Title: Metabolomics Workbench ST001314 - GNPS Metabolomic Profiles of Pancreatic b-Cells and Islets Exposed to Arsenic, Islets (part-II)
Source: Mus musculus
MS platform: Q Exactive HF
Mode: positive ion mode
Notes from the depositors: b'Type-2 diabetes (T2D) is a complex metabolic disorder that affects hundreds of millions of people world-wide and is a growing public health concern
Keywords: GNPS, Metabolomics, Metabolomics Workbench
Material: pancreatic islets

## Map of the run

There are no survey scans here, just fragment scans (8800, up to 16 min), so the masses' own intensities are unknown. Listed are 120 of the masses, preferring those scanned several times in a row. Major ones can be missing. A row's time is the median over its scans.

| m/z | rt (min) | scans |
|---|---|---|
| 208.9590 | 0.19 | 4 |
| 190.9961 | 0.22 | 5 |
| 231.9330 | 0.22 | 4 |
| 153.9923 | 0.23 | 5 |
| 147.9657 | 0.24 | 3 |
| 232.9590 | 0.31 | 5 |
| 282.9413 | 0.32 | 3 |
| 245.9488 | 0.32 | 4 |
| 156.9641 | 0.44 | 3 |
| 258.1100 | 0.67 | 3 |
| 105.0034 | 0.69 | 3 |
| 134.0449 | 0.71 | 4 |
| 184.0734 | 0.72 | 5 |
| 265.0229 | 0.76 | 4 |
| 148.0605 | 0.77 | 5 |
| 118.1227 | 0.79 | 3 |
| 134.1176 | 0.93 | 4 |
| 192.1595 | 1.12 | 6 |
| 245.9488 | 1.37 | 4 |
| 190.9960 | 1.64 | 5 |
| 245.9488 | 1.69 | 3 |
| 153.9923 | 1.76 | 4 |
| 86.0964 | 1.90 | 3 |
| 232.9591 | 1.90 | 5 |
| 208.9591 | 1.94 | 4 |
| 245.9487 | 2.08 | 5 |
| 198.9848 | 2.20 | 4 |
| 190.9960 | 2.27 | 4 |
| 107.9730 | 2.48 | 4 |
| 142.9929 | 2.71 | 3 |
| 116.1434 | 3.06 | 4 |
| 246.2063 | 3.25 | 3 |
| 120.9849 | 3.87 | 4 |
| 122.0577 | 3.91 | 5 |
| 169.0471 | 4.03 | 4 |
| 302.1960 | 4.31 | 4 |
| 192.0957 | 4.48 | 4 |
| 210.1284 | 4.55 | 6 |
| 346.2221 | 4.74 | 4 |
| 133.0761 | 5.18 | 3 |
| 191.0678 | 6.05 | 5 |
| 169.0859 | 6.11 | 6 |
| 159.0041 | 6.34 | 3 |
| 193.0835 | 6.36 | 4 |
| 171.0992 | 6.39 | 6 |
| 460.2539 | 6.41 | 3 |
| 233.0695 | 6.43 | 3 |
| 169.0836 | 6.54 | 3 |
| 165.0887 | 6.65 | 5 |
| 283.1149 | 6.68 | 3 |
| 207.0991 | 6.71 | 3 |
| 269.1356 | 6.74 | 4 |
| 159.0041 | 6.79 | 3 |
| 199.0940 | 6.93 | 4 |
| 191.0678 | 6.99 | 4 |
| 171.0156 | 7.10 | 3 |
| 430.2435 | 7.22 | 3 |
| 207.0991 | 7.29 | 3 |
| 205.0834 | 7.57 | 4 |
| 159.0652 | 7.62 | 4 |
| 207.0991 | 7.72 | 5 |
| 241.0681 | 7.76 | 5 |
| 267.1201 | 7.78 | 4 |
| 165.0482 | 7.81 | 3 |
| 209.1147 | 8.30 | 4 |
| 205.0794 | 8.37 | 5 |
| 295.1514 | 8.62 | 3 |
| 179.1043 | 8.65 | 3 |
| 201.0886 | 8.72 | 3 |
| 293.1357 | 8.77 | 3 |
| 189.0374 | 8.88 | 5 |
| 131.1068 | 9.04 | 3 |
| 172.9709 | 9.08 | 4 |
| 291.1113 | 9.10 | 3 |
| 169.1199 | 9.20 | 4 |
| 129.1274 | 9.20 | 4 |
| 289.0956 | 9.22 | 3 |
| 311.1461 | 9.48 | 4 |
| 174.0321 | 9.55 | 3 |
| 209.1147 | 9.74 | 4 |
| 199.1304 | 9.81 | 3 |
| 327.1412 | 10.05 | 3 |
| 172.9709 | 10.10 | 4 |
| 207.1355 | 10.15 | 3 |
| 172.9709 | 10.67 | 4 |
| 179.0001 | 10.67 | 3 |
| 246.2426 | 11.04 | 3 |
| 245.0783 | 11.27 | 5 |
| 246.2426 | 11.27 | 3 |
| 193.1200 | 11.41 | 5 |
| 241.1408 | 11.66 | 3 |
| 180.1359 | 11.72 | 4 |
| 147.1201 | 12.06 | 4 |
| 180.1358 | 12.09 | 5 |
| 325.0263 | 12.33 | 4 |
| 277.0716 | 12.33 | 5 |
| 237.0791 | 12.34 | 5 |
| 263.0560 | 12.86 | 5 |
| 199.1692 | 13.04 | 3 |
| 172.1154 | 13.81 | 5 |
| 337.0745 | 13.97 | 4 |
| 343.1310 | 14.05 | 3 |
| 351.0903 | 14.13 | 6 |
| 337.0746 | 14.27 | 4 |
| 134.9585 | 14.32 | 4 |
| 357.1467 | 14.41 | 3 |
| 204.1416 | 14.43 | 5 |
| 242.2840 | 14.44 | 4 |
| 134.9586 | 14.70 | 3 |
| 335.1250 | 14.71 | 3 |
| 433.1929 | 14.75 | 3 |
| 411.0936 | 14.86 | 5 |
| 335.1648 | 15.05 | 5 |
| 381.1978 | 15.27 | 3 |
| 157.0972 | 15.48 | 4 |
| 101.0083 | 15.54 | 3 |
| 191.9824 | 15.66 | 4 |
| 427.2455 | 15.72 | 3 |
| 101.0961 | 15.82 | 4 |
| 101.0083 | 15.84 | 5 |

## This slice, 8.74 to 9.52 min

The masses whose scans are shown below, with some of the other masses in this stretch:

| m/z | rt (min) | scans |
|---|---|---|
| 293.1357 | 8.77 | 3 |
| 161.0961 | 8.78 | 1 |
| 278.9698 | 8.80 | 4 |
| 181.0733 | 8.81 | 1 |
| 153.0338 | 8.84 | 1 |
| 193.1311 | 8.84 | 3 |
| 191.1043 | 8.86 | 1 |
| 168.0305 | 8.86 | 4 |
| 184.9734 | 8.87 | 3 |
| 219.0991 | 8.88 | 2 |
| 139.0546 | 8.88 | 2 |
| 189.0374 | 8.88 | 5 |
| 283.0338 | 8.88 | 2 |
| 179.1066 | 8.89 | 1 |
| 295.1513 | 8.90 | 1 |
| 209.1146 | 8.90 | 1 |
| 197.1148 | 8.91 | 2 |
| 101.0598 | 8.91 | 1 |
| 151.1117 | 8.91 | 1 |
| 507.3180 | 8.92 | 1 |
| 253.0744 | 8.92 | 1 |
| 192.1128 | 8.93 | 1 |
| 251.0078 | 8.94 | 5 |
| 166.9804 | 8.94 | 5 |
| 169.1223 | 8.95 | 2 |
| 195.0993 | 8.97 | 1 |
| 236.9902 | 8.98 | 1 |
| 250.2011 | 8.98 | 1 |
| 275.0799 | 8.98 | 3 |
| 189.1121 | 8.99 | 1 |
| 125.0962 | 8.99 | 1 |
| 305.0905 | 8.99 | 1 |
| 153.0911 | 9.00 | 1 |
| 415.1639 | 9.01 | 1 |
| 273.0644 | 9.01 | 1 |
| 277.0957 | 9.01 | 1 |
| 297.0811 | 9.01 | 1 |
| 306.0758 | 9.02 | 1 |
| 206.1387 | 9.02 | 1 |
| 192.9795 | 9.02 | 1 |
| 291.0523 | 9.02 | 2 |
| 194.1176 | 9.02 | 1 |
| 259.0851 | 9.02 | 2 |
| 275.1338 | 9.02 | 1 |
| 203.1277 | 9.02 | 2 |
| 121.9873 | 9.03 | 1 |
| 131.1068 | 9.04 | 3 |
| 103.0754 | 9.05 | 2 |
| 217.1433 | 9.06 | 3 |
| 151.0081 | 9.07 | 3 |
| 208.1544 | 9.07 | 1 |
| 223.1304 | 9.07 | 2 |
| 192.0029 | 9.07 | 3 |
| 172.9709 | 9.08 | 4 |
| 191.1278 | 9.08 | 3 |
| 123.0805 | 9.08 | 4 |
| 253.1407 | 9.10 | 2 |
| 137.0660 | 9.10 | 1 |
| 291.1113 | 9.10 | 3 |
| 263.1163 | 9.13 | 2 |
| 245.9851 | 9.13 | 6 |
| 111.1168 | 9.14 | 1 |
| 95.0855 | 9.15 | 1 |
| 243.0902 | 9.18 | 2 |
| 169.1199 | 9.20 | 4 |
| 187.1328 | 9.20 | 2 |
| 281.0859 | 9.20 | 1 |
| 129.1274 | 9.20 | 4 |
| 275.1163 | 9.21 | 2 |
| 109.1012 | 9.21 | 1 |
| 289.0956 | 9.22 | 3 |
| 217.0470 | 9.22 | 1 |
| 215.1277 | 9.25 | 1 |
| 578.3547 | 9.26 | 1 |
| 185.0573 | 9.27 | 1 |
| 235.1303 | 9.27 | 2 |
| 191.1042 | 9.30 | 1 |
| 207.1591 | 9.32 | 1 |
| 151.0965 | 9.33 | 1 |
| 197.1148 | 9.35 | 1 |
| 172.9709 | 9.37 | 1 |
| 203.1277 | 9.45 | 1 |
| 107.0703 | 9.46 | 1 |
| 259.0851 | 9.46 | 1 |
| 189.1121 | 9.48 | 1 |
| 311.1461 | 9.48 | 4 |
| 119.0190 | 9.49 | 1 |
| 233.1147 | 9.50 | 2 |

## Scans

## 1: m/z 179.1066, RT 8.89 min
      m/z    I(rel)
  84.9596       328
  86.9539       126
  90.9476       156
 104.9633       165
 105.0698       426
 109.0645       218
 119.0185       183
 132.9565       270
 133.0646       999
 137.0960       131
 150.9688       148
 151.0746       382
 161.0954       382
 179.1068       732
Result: Likely formula C11H14O2 ([M+H]+, ion C11H15O2+).
Peak formulas, by exact mass: 105.0698 C8H9+ loss of C3H6O2; 109.0645 C7H9O+ loss of C4H6O; 133.0646 C9H9O+ loss of C2H6O; 137.0960 C9H13O+ loss of C2H2O; 151.0746 C9H11O2+ loss of C2H4; 161.0954 C11H13O+ loss of H2O; 179.1068 C11H15O2+ (precursor)

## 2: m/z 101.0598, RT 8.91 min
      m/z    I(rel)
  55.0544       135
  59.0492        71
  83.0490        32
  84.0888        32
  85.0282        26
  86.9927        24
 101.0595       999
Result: Ion formula C5H9O2+; adduct and structure open.
Peak formulas, by exact mass: 55.0544 C4H7+ loss of CH2O2; 59.0492 C3H7O+ loss of C2H2O; 83.0490 C5H7O+ loss of H2O; 85.0282 C4H5O2+ loss of CH4; 101.0595 C5H9O2+ (precursor)

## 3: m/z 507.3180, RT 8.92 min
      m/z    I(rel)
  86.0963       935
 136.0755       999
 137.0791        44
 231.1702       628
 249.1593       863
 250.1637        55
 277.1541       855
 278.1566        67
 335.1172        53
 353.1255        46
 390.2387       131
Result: Likely formula C26H42N4O6 ([M+H]+, ion C26H43N4O6+).
Peak formulas, by exact mass: 86.0963 C5H12N+; 136.0755 C8H10NO+; 231.1702 C11H23N2O3+; 249.1593 C14H21N2O2+; 277.1541 C15H21N2O3+; 390.2387 C21H32N3O4+

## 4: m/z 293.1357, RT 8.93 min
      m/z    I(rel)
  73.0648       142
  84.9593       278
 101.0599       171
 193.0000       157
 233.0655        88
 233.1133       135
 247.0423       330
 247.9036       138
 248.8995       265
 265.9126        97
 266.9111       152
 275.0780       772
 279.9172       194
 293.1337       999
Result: Reads as inorganic or metal-containing ion. This scan alone may not settle the call.

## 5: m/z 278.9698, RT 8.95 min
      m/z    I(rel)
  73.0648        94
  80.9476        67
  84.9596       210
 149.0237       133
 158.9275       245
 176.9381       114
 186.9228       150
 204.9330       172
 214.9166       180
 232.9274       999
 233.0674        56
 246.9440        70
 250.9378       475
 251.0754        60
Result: Reads as inorganic or metal-containing ion.

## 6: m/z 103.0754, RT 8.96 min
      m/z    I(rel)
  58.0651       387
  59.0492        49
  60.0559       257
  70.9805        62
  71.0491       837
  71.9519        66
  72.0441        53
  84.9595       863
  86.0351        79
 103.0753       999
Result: Likely formula C5H10O2 ([M+H]+, ion C5H11O2+).

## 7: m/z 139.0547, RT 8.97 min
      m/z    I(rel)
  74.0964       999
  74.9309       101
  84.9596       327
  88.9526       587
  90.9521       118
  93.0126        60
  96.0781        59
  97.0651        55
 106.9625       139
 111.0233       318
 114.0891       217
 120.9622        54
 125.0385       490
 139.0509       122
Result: Losses from the precursor: C2H4 to 111.0233. No formula scored well. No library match.

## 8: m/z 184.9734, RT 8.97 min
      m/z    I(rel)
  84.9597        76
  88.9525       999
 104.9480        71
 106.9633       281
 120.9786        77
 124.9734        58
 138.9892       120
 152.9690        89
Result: Reads as inorganic or metal-containing ion.

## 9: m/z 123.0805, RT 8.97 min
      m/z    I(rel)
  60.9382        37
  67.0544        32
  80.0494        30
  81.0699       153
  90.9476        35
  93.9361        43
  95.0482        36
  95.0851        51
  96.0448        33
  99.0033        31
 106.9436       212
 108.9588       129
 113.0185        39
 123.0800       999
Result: Likely formula C8H10O ([M+H]+, ion C8H11O+).

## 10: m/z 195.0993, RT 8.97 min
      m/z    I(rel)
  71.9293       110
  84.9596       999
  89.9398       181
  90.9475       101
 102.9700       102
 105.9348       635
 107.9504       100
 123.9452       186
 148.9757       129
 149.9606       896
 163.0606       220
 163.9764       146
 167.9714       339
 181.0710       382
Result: Reads as inorganic or metal-containing ion.

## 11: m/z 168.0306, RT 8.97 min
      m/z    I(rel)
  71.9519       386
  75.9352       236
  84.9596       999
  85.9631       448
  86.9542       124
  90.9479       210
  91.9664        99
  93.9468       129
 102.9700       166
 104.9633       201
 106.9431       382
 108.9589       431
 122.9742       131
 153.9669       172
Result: Reads as inorganic or metal-containing ion.

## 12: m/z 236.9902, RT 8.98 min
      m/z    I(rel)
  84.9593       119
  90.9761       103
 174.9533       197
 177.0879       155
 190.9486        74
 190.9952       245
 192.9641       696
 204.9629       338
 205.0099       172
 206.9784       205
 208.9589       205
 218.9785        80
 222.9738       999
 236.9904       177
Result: Reads as inorganic or metal-containing ion.

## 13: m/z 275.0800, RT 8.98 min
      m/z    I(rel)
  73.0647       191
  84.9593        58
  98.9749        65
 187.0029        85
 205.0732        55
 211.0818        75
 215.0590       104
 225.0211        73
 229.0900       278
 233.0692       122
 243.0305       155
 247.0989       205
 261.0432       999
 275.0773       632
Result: Losses from the precursor: C2H2O to 233.0692, C2H4O2 to 215.0590. No formula scored well. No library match.

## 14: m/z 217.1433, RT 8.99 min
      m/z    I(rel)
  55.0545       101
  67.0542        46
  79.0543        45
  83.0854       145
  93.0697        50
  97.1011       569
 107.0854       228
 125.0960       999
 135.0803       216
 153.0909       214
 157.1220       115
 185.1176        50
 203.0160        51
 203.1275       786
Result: Likely formula C11H20O4 ([M+H]+, ion C11H21O4+).
Chance of each structure for C11H20O4 [M+H]+: Dimethyl azelate, COC(=O)CCCCCCCC(=O)OC, p=52%; 10-Methoxy-10-oxodecanoic acid, COC(=O)CCCCCCCCC(=O)O, p=4%; none of these, p=44%
Peak formulas, by exact mass: 55.0545 C4H7+; 67.0542 C5H7+; 79.0543 C6H7+; 83.0854 C6H11+; 93.0697 C7H9+; 97.1011 C7H13+; 107.0854 C8H11+; 125.0960 C8H13O+ loss of C3H8O3; 135.0803 C9H11O+; 153.0909 C9H13O2+; 157.1220 C9H17O2+ loss of C2H4O2; 185.1176 C10H17O3+ loss of CH4O; 203.1275 C10H19O4+ loss of CH2

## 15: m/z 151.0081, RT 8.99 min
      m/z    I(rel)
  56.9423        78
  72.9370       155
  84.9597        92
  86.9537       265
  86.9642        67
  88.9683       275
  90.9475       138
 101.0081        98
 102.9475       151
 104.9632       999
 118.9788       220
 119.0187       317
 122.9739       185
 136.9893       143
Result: Reads as inorganic or metal-containing ion.

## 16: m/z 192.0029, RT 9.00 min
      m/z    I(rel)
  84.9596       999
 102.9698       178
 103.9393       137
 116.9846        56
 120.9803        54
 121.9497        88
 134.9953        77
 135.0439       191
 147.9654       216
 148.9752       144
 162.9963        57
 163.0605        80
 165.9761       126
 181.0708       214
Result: Reads as inorganic or metal-containing ion.

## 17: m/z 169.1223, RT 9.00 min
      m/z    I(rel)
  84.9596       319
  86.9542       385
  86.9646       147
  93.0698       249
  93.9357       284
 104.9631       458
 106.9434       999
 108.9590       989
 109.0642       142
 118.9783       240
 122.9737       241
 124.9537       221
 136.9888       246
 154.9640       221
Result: Likely formula C10H16O2 ([M+H]+, ion C10H17O2+). Much of the strong signal is not assigned to this ion.

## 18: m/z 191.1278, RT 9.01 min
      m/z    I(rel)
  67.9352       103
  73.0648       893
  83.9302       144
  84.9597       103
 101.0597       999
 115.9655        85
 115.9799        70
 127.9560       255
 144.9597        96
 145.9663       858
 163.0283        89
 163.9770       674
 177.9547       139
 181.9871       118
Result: Ion formula C9H19O4+; adduct and structure open. This scan alone may not settle the call. Much of the strong signal is not assigned to this ion.

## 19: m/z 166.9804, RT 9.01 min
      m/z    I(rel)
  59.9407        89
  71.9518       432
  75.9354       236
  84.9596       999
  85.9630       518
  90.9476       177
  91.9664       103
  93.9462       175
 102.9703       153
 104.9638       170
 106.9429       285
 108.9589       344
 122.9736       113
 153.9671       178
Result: Reads as inorganic or metal-containing ion.

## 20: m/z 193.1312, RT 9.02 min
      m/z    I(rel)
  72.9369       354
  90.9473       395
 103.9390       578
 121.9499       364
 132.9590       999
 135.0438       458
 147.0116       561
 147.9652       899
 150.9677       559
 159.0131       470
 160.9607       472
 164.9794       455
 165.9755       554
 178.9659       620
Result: Reads as inorganic or metal-containing ion.

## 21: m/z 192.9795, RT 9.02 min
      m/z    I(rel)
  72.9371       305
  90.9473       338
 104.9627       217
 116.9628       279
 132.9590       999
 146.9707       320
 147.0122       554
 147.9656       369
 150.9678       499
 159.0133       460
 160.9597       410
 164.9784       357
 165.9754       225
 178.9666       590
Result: Reads as inorganic or metal-containing ion.

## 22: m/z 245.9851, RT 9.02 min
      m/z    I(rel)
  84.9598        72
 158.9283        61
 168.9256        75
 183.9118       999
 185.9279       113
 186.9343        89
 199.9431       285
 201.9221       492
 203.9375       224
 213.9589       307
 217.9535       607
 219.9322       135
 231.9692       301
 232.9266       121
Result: Reads as inorganic or metal-containing ion.

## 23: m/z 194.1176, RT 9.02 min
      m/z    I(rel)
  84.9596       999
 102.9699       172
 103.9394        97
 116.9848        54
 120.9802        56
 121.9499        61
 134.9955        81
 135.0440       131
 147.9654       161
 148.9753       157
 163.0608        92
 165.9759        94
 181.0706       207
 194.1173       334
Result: Best ion formula, uncertain: C11H16NO2+. This spectrum alone may not be enough to confirm it. Much of the strong signal is not assigned to this ion.

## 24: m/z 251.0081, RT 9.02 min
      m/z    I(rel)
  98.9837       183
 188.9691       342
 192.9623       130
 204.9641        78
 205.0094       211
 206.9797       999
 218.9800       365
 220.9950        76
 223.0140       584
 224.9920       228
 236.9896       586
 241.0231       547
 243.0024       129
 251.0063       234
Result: Reads as inorganic or metal-containing ion.

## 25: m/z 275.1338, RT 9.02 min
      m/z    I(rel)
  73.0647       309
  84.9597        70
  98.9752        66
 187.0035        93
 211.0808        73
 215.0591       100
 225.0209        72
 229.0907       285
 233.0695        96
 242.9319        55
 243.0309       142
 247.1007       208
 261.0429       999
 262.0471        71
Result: Losses from the precursor: C2H6O to 229.0907. No formula scored well. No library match.

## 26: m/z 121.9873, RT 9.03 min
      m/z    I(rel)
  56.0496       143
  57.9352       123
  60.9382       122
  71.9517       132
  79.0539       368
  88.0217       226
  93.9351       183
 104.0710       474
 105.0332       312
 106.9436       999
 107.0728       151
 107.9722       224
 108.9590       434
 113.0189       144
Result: No formula scored well. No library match.

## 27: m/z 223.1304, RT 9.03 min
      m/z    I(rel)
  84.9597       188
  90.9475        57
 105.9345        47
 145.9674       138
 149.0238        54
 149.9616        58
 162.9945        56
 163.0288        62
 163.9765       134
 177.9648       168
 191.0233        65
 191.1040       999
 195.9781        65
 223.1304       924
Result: Best ion formula, uncertain: C11H20NaO3+.
Chance of each structure for C11H20O3 [M+Na]+: 5-hydroxy-2-methoxy-2,6,6-trimethylhept-4-en-3-one, COC(C)(C)C(=O)C=C(O)C(C)(C)C, p=17%; none of these, p=83%
Peak formulas, by exact mass: 191.1040 C10H16NaO2+ loss of CH4O; 223.1304 C11H20NaO3+ (precursor)

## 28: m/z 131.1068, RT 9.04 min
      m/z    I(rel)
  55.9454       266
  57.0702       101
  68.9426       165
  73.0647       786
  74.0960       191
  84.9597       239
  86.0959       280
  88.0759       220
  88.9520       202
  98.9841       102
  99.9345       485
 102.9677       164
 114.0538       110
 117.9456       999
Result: No formula scored well. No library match.

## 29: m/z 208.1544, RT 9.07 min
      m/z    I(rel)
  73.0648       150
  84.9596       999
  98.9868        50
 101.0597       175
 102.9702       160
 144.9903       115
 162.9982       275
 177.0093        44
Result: Likely formula C9H18O4 ([M+NH4]+, ion C9H22NO4+). Much of the strong signal is not assigned to this ion.

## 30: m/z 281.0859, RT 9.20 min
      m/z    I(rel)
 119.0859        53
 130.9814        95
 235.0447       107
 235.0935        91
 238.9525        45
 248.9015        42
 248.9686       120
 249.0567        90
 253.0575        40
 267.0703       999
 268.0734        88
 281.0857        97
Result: Losses from the precursor: C2H6O to 235.0447. No formula scored well. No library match.

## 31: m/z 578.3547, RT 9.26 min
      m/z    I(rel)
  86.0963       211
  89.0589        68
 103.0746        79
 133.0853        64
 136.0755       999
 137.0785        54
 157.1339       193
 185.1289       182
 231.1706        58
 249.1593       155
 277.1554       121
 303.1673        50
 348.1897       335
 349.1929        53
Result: Likely formula C29H47N5O7 ([M+H]+, ion C29H48N5O7+).
Chance of each structure for C29H47N5O7 [M+H]+: CC(C)CC(NC(=O)C(C)N)C(=O)NC(Cc1ccc(O)cc1)C(=O)NC(CC(C)C)C(=O)NC(C(=O)O)C(C)C, p=44%; none of these, p=56%
Peak formulas, by exact mass: 86.0963 C5H12N+; 103.0746 C5H11O2+; 136.0755 C8H10NO+; 157.1339 C8H17N2O+; 185.1289 C9H17N2O2+; 231.1706 C11H23N2O3+; 249.1593 C14H21N2O2+

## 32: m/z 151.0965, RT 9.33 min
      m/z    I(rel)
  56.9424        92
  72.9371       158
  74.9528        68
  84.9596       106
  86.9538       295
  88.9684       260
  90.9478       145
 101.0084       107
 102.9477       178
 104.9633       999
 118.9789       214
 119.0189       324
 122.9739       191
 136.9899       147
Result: Reads as inorganic or metal-containing ion.

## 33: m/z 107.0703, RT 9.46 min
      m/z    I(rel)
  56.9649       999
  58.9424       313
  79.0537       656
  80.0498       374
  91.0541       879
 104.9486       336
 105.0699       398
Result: Ion formula C4H11O3+; adduct and structure open. Much of the strong signal is not assigned to this ion.

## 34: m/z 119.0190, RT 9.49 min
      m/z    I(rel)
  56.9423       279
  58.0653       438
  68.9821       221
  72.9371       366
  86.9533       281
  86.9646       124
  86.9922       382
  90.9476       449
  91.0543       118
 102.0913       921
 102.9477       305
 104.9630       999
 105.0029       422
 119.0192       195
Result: Losses from the precursor: CH4O to 86.9922. No formula scored well. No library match.

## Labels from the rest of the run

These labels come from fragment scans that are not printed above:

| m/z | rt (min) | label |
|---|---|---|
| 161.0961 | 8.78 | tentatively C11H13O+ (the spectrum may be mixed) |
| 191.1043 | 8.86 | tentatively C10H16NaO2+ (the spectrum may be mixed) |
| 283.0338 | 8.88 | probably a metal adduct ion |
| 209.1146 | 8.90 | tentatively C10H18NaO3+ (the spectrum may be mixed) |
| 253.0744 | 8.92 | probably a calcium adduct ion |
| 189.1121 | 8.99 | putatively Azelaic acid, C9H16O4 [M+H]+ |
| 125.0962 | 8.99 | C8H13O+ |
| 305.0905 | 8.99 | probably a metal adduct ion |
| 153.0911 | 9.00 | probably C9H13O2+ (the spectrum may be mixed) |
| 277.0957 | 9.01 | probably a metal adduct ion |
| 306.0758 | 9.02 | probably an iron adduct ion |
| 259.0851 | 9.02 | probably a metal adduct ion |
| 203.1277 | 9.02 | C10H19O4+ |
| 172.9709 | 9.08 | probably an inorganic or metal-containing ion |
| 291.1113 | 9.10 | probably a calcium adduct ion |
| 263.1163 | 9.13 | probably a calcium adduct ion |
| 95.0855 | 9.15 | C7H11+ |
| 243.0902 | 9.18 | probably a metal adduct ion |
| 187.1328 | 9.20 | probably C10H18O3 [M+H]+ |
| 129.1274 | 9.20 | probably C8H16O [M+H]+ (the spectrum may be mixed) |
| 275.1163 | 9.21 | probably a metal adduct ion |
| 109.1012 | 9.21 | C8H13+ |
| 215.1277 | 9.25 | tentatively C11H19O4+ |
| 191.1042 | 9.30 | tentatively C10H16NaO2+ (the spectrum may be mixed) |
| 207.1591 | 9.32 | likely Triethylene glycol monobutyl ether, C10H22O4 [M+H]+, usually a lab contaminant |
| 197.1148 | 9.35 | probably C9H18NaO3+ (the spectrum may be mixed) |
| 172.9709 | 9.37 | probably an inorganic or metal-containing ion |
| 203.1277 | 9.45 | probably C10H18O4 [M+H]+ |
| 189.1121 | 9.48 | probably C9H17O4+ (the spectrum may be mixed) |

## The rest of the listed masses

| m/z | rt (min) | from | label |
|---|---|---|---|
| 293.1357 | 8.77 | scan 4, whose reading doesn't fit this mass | unknown |
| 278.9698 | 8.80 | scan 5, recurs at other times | probably an inorganic or metal-containing ion (perhaps background, or a peak's tail) |
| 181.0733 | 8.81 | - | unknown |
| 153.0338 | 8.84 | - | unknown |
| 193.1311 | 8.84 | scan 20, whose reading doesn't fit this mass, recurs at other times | unknown (perhaps background, or a peak's tail) |
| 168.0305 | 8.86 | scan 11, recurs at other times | probably an inorganic or metal-containing ion (perhaps background, or a peak's tail) |
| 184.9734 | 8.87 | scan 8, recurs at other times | probably an inorganic or metal-containing ion (perhaps background, or a peak's tail) |
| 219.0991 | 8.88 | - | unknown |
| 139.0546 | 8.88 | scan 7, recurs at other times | unknown (perhaps background, or a peak's tail) |
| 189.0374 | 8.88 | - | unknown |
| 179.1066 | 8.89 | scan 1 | probably C11H14O2 [M+H]+ |
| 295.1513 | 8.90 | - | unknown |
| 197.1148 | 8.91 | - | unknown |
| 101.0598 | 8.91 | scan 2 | C5H9O2+ |
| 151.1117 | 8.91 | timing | probably [M+H-H2O]+ of the molecule that gives 169.1223 (C10H16O2) |
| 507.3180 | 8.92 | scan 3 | probably C26H42N4O6 [M+H]+ |
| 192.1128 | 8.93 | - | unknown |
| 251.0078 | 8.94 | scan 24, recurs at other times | probably an inorganic or metal-containing ion (perhaps background, or a peak's tail) |
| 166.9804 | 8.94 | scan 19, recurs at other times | probably an inorganic or metal-containing ion (perhaps background, or a peak's tail) |
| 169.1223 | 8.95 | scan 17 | probably C10H16O2 [M+H]+ (the spectrum may be mixed) |
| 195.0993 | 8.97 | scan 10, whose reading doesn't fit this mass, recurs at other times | unknown (perhaps background, or a peak's tail) |
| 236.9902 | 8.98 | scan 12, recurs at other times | probably an inorganic or metal-containing ion (perhaps background, or a peak's tail) |
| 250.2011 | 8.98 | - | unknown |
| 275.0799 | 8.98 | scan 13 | unknown |
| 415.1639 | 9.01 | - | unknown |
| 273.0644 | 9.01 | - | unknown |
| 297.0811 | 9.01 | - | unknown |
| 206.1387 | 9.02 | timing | probably [M+NH4]+ of the molecule that gives 189.1121 (putatively Azelaic acid) |
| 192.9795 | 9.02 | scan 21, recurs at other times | probably an inorganic or metal-containing ion (perhaps background, or a peak's tail) |
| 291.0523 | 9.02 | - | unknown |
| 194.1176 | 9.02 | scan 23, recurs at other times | tentatively C11H16NO2+ (the spectrum may be mixed) (perhaps background, or a peak's tail) |
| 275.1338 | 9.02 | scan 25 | unknown |
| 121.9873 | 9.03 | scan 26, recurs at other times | unknown (perhaps background, or a peak's tail) |
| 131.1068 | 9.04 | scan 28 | unknown |
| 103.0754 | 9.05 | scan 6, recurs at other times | probably C5H10O2 [M+H]+ (perhaps background, or a peak's tail) |
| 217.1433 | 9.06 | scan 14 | probably C11H20O4 [M+H]+ |
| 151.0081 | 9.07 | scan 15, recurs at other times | probably an inorganic or metal-containing ion (perhaps background, or a peak's tail) |
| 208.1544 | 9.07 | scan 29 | probably C9H18O4 [M+NH4]+ (the spectrum may be mixed) |
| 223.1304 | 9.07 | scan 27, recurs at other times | tentatively C11H20NaO3+ (perhaps background, or a peak's tail) |
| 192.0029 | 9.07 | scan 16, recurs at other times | probably an inorganic or metal-containing ion (perhaps background, or a peak's tail) |
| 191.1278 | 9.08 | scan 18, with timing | probably [M+H]+ of the molecule that gives 208.1544 (C9H18O4) |
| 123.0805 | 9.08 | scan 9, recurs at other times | probably C8H10O [M+H]+ (perhaps background, or a peak's tail) |
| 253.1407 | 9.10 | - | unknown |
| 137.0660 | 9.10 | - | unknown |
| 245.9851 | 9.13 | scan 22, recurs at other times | probably an inorganic or metal-containing ion (perhaps background, or a peak's tail) |
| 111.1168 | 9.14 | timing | probably [M+H-H2O]+ of the molecule that gives 129.1274 (C8H16O) |
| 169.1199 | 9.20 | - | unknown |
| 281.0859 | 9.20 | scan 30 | unknown |
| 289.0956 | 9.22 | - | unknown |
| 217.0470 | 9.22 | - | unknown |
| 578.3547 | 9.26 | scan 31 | probably C29H47N5O7 [M+H]+ |
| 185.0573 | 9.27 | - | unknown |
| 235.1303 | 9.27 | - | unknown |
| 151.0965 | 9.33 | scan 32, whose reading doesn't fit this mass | unknown |
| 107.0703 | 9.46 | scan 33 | probably C4H11O3+ (the spectrum may be mixed) |
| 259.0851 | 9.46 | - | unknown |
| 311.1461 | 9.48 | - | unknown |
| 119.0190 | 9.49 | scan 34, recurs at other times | unknown (perhaps background, or a peak's tail) |
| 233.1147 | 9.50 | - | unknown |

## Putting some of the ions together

- At 8.95 min, 2 masses probably come from one molecule, C10H16O2: 169.1223 [M+H]+ and 151.1117 [M+H-H2O]+.
- At 8.99 min, 2 masses probably come from one molecule, putatively Azelaic acid (C9H16O4): 189.1121 [M+H]+ and 206.1387 [M+NH4]+.
- At 9.07 min, 2 masses probably come from one molecule, C9H18O4: 208.1544 [M+NH4]+ and 191.1278 [M+H]+.
- At 9.20 min, 2 masses probably come from one molecule, C8H16O: 129.1274 [M+H]+ and 111.1168 [M+H-H2O]+.